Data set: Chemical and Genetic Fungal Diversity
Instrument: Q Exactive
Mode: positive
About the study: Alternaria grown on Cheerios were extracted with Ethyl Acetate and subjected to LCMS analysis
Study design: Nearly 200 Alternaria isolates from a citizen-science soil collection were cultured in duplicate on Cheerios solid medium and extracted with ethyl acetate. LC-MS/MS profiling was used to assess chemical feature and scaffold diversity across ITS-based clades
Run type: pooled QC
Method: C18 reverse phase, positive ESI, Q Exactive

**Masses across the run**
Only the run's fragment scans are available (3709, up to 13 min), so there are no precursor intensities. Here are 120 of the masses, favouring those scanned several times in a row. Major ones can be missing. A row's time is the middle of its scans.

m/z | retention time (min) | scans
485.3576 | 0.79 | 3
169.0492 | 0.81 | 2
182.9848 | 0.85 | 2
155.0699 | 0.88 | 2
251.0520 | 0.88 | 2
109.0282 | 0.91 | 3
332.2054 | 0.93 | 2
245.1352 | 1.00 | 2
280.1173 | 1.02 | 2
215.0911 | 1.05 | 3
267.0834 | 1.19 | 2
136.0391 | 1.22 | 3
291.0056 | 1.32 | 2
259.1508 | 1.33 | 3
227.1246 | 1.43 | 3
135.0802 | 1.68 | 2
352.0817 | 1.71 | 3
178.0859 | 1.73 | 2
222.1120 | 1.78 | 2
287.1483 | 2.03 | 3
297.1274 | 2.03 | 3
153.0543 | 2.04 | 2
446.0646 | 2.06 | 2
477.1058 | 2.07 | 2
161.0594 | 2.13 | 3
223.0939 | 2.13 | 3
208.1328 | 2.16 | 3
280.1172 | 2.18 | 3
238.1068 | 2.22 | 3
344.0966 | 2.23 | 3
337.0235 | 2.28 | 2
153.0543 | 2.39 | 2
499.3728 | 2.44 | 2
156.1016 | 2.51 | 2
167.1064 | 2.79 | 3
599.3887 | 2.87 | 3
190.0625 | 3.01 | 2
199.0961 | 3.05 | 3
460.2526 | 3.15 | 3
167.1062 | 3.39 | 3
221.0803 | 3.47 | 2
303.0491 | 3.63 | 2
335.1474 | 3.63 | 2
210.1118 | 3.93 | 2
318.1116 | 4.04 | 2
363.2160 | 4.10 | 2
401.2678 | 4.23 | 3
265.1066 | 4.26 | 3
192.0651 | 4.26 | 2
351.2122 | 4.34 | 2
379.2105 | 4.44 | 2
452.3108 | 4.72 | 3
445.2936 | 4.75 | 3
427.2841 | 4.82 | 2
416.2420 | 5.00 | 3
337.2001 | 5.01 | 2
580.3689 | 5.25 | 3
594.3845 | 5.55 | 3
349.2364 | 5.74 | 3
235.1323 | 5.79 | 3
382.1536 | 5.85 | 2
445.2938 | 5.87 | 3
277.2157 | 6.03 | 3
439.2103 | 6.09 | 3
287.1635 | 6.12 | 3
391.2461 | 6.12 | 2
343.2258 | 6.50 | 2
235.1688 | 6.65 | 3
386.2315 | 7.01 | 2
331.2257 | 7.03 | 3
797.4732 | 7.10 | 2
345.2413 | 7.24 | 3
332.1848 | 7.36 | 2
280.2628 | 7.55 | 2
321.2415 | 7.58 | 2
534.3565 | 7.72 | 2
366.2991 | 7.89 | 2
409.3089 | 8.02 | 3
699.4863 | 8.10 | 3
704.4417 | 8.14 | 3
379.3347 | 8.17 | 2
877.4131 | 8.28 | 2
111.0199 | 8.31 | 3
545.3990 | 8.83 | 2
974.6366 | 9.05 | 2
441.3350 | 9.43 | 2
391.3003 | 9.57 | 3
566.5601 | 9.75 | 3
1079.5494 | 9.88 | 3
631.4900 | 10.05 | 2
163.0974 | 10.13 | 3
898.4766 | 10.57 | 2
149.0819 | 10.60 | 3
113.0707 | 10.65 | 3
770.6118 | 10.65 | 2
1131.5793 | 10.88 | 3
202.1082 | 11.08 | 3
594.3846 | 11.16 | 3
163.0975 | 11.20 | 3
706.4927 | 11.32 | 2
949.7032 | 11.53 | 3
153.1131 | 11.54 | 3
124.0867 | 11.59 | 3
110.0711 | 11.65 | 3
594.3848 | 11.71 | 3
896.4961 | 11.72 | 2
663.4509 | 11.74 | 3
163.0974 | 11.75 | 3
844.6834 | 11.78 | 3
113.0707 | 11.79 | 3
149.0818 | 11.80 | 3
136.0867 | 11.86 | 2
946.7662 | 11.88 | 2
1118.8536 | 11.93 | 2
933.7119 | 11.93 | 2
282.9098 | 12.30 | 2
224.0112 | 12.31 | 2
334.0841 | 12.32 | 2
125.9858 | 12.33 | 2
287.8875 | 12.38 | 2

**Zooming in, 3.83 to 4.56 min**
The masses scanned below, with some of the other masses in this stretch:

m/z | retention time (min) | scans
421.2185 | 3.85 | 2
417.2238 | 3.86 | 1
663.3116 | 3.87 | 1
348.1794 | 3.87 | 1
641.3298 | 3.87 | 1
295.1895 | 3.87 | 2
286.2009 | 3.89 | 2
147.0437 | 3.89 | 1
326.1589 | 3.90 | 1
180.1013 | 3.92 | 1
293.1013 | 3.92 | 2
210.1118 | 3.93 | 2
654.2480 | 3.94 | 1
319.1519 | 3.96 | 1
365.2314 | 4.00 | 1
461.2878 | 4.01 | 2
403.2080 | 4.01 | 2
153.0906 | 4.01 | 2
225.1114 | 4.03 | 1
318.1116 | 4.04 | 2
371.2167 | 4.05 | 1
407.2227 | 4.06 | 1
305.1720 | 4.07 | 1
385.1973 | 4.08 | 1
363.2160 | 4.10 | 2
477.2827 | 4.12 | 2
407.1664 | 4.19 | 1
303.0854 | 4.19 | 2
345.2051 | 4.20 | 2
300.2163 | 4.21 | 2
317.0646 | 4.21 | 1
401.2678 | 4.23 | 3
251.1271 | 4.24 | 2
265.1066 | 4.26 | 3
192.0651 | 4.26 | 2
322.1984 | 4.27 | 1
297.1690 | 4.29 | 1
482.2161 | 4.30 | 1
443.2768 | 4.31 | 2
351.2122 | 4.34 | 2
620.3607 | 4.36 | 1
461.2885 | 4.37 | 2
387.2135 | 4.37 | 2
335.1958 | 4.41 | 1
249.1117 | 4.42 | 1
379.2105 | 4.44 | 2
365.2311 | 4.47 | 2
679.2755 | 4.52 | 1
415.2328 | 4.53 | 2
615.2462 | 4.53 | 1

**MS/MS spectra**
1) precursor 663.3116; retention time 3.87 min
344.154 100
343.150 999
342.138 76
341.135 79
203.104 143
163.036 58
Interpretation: Composition C36H48NaO10+; not identified further. Estimated probability 0.92.
Peaks: 343.150 C18H24NaO5+; 341.135 C18H22NaO5+; 203.104 C11H16NaO2+; 163.036 C7H8NaO3+

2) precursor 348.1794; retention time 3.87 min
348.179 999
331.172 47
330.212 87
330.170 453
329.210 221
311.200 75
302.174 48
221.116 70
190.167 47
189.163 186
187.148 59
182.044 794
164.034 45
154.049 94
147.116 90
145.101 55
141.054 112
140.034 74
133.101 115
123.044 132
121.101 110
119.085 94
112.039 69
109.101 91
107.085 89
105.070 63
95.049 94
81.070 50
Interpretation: C19H26NO5+; most likely C19H25NO5 as [M+H]+. No structure assigned. Estimated probability 0.95.
Peaks: 348.179 C19H26NO5+ (precursor); 330.170 C19H24NO4+; 302.174 C18H24NO3+; 221.116 C13H17O3+; 189.163 C14H21+; 187.148 C14H19+; 182.044 C8H8NO4+; 164.034 C8H6NO3+; 154.049 C7H8NO3+; 147.116 C11H15+; 145.101 C11H13+; 141.054 C7H9O3+; 140.034 C6H6NO3+; 133.101 C10H13+; 123.044 C7H7O2+; 121.101 C9H13+; 119.085 C9H11+; 112.039 C5H6NO2+; 109.101 C8H13+; 107.085 C8H11+; 105.070 C8H9+; 95.049 C6H7O+; 81.070 C6H9+

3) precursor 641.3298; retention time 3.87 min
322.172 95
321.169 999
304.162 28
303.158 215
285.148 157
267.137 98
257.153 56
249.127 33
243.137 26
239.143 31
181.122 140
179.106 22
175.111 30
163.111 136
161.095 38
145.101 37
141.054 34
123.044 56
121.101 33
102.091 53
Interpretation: Composition C36H49O10+; not identified further. Estimated probability 0.93.
Peaks: 321.169 C18H25O5+; 303.158 C18H23O4+; 285.148 C18H21O3+; 267.137 C18H19O2+; 257.153 C17H21O2+; 181.122 C11H17O2+; 163.111 C11H15O+; 123.044 C7H7O2+

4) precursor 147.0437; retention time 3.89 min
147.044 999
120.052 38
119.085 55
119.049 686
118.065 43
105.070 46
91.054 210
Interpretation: Composition C9H7O2+; not identified further. Estimated probability 1.00.
Peaks: 147.044 C9H7O2+ (precursor); 119.049 C8H7O+; 91.054 C7H7+

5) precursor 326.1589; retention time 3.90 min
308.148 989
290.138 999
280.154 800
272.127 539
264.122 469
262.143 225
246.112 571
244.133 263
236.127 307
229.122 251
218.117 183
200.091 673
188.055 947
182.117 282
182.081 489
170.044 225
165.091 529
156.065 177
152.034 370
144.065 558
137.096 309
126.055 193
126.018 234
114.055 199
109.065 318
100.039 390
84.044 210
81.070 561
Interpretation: C16H24NO6+; most likely C16H23NO6 as [M+H]+. No structure assigned. Estimated probability 0.98.
Peaks: 308.148 C16H22NO5+; 290.138 C16H20NO4+; 280.154 C15H22NO4+; 272.127 C16H18NO3+; 264.122 C14H18NO4+; 262.143 C15H20NO3+; 246.112 C14H16NO3+; 244.133 C15H18NO2+; 236.127 C13H18NO3+; 229.122 C15H17O2+; 218.117 C13H16NO2+; 200.091 C9H14NO4+; 188.055 C7H10NO5+; 182.117 C10H16NO2+; 182.081 C9H12NO3+; 170.044 C7H8NO4+; 165.091 C10H13O2+; 156.065 C7H10NO3+; 152.034 C7H6NO3+; 144.065 C6H10NO3+; 137.096 C9H13O+; 126.055 C6H8NO2+; 126.018 C5H4NO3+; 114.055 C5H8NO2+; 109.065 C7H9O+; 100.039 C4H6NO2+; 84.044 C4H6NO+; 81.070 C6H9+

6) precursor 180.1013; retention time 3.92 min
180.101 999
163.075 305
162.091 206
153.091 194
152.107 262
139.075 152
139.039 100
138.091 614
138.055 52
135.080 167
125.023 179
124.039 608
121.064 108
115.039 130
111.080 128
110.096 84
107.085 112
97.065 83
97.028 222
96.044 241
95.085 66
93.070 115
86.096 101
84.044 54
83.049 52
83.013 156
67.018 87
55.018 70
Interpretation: Best ion formula, uncertain: C10H14NO2+. Estimated probability 0.87.
Peaks: 180.101 C10H14NO2+ (precursor); 163.075 C10H11O2+; 162.091 C10H12NO+; 153.091 C9H13O2+; 152.107 C9H14NO+; 139.075 C8H11O2+; 138.091 C8H12NO+; 138.055 C7H8NO2+; 135.080 C9H11O+; 124.039 C6H6NO2+; 121.064 C8H9O+; 111.080 C7H11O+; 110.096 C7H12N+; 107.085 C8H11+; 97.065 C6H9O+; 97.028 C5H5O2+; 96.044 C5H6NO+; 95.085 C7H11+; 93.070 C7H9+; 84.044 C4H6NO+; 83.049 C5H7O+; 83.013 C4H3O2+; 67.018 C4H3O+; 55.018 C3H3O+

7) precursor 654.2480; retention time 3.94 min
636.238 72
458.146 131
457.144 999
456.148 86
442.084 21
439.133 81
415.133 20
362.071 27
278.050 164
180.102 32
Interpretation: Ion C28H35F3N7O8+; neutral C28H34F3N7O8, RDBE 14; structure open.
Peaks: 636.238 C28H33F3N7O7+

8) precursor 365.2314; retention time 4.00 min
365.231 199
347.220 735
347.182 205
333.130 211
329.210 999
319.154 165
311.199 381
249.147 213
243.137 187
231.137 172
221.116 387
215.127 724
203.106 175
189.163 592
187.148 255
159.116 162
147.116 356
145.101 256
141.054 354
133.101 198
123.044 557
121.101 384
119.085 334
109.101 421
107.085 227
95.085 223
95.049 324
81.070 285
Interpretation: Composition C21H33O5+; not identified further. Estimated probability 1.00.
Peaks: 365.231 C21H33O5+ (precursor); 347.220 C21H31O4+; 329.210 C21H29O3+; 311.199 C21H27O2+; 249.147 C15H21O3+; 231.137 C15H19O2+; 221.116 C13H17O3+; 215.127 C11H19O4+; 203.106 C13H15O2+; 189.163 C14H21+; 187.148 C14H19+; 159.116 C12H15+; 147.116 C11H15+; 145.101 C11H13+; 141.054 C7H9O3+; 133.101 C10H13+; 123.044 C7H7O2+; 121.101 C9H13+; 119.085 C9H11+; 109.101 C8H13+; 107.085 C8H11+; 95.085 C7H11+; 95.049 C6H7O+; 81.070 C6H9+

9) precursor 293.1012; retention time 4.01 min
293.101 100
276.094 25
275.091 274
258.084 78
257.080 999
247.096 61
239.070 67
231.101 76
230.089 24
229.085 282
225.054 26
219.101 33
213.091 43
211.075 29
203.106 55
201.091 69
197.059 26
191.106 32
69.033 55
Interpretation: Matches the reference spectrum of Altenuene. Formula C15H16O6, ion [M+H]+, structure COc1cc(O)c2c(c1)C1=CC(O)C(O)CC1(C)OC2=O. (Organoheterocyclic compounds > Benzopyrans).
Peaks: 293.101 C15H17O6+ (precursor); 275.091 C15H15O5+; 257.080 C15H13O4+; 247.096 C14H15O4+; 239.070 C15H11O3+; 231.101 C14H15O3+; 229.085 C14H13O3+; 225.054 C14H9O3+; 219.101 C13H15O3+; 213.091 C14H13O2+; 211.075 C14H11O2+; 203.106 C13H15O2+; 201.091 C13H13O2+; 197.059 C13H9O2+; 191.106 C12H15O2+

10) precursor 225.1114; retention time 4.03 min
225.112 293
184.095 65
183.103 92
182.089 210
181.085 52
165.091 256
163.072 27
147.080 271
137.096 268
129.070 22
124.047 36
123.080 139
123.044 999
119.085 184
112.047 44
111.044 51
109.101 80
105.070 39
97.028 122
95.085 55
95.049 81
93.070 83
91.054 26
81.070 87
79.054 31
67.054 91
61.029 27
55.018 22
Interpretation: C12H17O4+; most likely C12H16O4 as [M+H]+. No structure assigned. Estimated probability 0.97.
Peaks: 225.112 C12H17O4+ (precursor); 181.085 C10H13O3+; 165.091 C10H13O2+; 147.080 C10H11O+; 137.096 C9H13O+; 123.080 C8H11O+; 123.044 C7H7O2+; 119.085 C9H11+; 111.044 C6H7O2+; 109.101 C8H13+; 97.028 C5H5O2+; 95.085 C7H11+; 95.049 C6H7O+; 93.070 C7H9+; 81.070 C6H9+; 67.054 C5H7+

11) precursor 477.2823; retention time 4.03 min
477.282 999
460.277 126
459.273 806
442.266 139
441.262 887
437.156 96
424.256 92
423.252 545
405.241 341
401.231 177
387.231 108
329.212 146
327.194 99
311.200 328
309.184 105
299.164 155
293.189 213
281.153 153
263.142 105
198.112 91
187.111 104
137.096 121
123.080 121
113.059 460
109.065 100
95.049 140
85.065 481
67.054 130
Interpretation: Composition C27H41O7+; not identified further. Estimated probability 0.95.
Peaks: 477.282 C27H41O7+ (precursor); 459.273 C27H39O6+; 441.262 C27H37O5+; 423.252 C27H35O4+; 405.241 C27H33O3+; 401.231 C24H33O5+; 387.231 C27H31O2+; 327.194 C21H27O3+; 311.200 C21H27O2+; 299.164 C19H23O3+; 187.111 C13H15O+; 137.096 C9H13O+; 123.080 C8H11O+; 113.059 C6H9O2+; 109.065 C7H9O+; 95.049 C6H7O+; 85.065 C5H9O+; 67.054 C5H7+

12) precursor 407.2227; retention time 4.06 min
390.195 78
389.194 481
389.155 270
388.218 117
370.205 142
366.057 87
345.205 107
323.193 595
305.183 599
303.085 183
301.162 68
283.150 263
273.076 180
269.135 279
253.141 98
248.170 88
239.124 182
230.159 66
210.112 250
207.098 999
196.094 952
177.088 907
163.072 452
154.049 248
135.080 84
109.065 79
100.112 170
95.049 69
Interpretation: Best ion formula, uncertain: C15H31N6O7+. Estimated probability 0.52.
Possible structures for C15H30N6O7 [M+H]+ (probability): 0.16 COCOCN(COC)c1nc(N(CO)COC)nc(N(COC)COC)n1; 0.84 none of these
Peaks: 301.162 C11H21N6O4+; 210.112 C11H16NO3+; 207.098 C8H11N6O+; 177.088 C7H9N6+; 163.072 C6H7N6+; 154.049 C7H8NO3+; 135.080 C9H11O+; 109.065 C7H9O+; 100.112 C6H14N+; 95.049 C6H7O+

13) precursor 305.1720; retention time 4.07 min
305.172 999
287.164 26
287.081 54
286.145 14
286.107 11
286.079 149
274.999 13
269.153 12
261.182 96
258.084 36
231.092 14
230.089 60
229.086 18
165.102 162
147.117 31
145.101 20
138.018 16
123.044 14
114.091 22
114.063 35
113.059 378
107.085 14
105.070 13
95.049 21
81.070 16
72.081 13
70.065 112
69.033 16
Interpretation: Neutral losses: CO2 to 261.182. Small ions: 147.117 C11H15+, 114.091 C6H12NO+, 113.059 C6H9O2+, 95.049 C6H7O+, 70.065 C4H8N+. Often a marker: 70.065 (proline immonium); isomers are possible.

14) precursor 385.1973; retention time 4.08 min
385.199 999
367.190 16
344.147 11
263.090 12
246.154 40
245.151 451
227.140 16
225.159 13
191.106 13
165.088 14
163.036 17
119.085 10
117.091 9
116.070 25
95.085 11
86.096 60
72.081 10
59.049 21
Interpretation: Small ions: 116.070 C5H10NO2+, 86.096 C5H12N+.

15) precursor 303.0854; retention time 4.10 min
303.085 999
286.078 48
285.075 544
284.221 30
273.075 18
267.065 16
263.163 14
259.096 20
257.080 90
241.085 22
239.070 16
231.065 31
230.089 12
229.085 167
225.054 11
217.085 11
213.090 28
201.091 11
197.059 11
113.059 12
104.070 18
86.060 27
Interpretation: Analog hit: (R)Semivioxanthin | COc1cc(O)c2c(O)c3c(cc2c1)CC(C)OC3=O | [M+H]+ | delta +27.9949 | +CO. Ion C16H15O6+, neutral C16H14O6. The link is tentative.
Peaks: 303.085 C16H15O6+ (precursor); 285.075 C16H13O5+; 267.065 C16H11O4+; 257.080 C15H13O4+; 239.070 C15H11O3+; 229.085 C14H13O3+; 225.054 C14H9O3+; 201.091 C13H13O2+; 197.059 C13H9O2+

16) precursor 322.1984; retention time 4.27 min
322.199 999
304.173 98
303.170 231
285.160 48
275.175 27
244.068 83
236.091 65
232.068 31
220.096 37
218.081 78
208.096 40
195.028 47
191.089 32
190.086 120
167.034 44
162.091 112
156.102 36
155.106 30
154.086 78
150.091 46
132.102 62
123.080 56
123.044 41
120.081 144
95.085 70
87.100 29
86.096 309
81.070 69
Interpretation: Composition C16H29NNaO4+; not identified further. Another ion of the same compound would help confirm this. Estimated probability 0.97.
Peaks: 322.199 C16H29NNaO4+ (precursor); 162.091 C10H12NO+; 156.102 C8H14NO2+; 155.106 C9H15O2+; 154.086 C8H12NO2+; 150.091 C9H12NO+; 132.102 C6H14NO2+; 123.080 C8H11O+; 123.044 C7H7O2+; 120.081 C8H10N+; 95.085 C7H11+; 86.096 C5H12N+; 81.070 C6H9+

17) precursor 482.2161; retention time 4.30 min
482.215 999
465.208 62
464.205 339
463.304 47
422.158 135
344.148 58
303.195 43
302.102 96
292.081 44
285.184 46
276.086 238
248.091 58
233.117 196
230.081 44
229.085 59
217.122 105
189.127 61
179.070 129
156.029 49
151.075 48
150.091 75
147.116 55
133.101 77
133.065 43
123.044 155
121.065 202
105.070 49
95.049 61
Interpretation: Best ion formula, uncertain: C27H32NO7+. Estimated probability 0.87.
Peaks: 482.215 C27H32NO7+ (precursor); 464.205 C27H30NO6+; 422.158 C24H24NO6+; 344.148 C19H22NO5+; 303.195 C19H27O3+; 302.102 C16H16NO5+; 292.081 C14H14NO6+; 285.184 C19H25O2+; 276.086 C14H14NO5+; 248.091 C13H14NO4+; 233.117 C14H17O3+; 230.081 C13H12NO3+; 229.085 C14H13O3+; 217.122 C14H17O2+; 189.127 C13H17O+; 179.070 C10H11O3+; 156.029 C6H6NO4+; 151.075 C9H11O2+; 150.091 C9H12NO+; 147.116 C11H15+; 133.101 C10H13+; 133.065 C9H9O+; 123.044 C7H7O2+; 121.065 C8H9O+; 105.070 C8H9+; 95.049 C6H7O+

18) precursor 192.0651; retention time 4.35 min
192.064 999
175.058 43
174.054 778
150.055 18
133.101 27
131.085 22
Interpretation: Composition C10H10NO3+; not identified further. A better scan would help confirm this. Estimated probability 0.98.
Peaks: 192.064 C10H10NO3+ (precursor); 174.054 C10H8NO2+

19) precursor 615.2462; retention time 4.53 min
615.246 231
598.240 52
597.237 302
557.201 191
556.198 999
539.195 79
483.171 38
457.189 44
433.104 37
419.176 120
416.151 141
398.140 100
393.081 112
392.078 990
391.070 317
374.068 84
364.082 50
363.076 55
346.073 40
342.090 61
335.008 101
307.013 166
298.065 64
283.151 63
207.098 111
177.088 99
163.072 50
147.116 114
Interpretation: Level 4: C36H33F3N2O4 | [M+H]+.
Peaks: 615.246 C36H34F3N2O4+ (precursor); 597.237 C36H32F3N2O3+; 556.198 C33H27F3N2O3+•; 177.088 C9H12F3+; 163.072 C8H10F3+; 147.116 C11H15+

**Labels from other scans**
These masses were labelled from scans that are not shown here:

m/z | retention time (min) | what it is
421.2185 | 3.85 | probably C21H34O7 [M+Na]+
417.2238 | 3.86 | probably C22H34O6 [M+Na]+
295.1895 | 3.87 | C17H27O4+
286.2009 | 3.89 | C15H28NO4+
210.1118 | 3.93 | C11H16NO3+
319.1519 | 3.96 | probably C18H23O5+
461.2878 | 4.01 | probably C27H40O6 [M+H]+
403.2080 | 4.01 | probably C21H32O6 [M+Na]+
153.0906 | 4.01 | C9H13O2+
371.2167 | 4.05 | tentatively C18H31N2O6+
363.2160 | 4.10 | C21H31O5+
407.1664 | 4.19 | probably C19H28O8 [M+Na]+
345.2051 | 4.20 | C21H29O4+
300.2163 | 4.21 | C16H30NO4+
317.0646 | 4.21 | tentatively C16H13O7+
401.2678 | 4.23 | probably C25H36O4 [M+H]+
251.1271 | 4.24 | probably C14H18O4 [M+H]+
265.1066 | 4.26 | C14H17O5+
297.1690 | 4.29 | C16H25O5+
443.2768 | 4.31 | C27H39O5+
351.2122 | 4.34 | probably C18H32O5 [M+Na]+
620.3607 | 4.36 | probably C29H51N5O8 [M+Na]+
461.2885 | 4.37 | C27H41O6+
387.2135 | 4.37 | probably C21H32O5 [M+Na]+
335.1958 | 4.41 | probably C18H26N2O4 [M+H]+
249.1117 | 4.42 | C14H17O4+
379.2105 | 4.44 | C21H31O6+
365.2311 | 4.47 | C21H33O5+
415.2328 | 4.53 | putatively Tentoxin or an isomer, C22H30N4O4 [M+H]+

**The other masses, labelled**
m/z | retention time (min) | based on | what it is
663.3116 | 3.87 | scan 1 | C36H48NaO10+
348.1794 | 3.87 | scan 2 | probably C19H25NO5 [M+H]+
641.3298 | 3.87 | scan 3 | C36H49O10+
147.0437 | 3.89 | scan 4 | C9H7O2+
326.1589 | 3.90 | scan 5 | probably C16H23NO6 [M+H]+
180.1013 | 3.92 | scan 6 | tentatively C10H14NO2+
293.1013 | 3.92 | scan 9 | putatively Altenuene, C15H16O6 [M+H]+
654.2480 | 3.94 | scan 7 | C28H35F3N7O8+
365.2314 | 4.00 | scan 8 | C21H33O5+
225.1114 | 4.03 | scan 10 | probably C12H16O4 [M+H]+
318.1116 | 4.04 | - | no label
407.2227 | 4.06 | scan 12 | tentatively C15H31N6O7+
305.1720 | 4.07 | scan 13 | no label
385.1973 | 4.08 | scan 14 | no label
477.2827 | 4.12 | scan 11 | C27H41O7+
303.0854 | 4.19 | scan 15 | probably C16H14O6 [M+H]+
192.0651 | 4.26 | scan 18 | probably C10H10NO3+
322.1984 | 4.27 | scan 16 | probably C16H29NNaO4+
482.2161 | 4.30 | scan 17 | tentatively C27H32NO7+
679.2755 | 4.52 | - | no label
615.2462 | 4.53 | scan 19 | probably C36H33F3N2O4 [M+H]+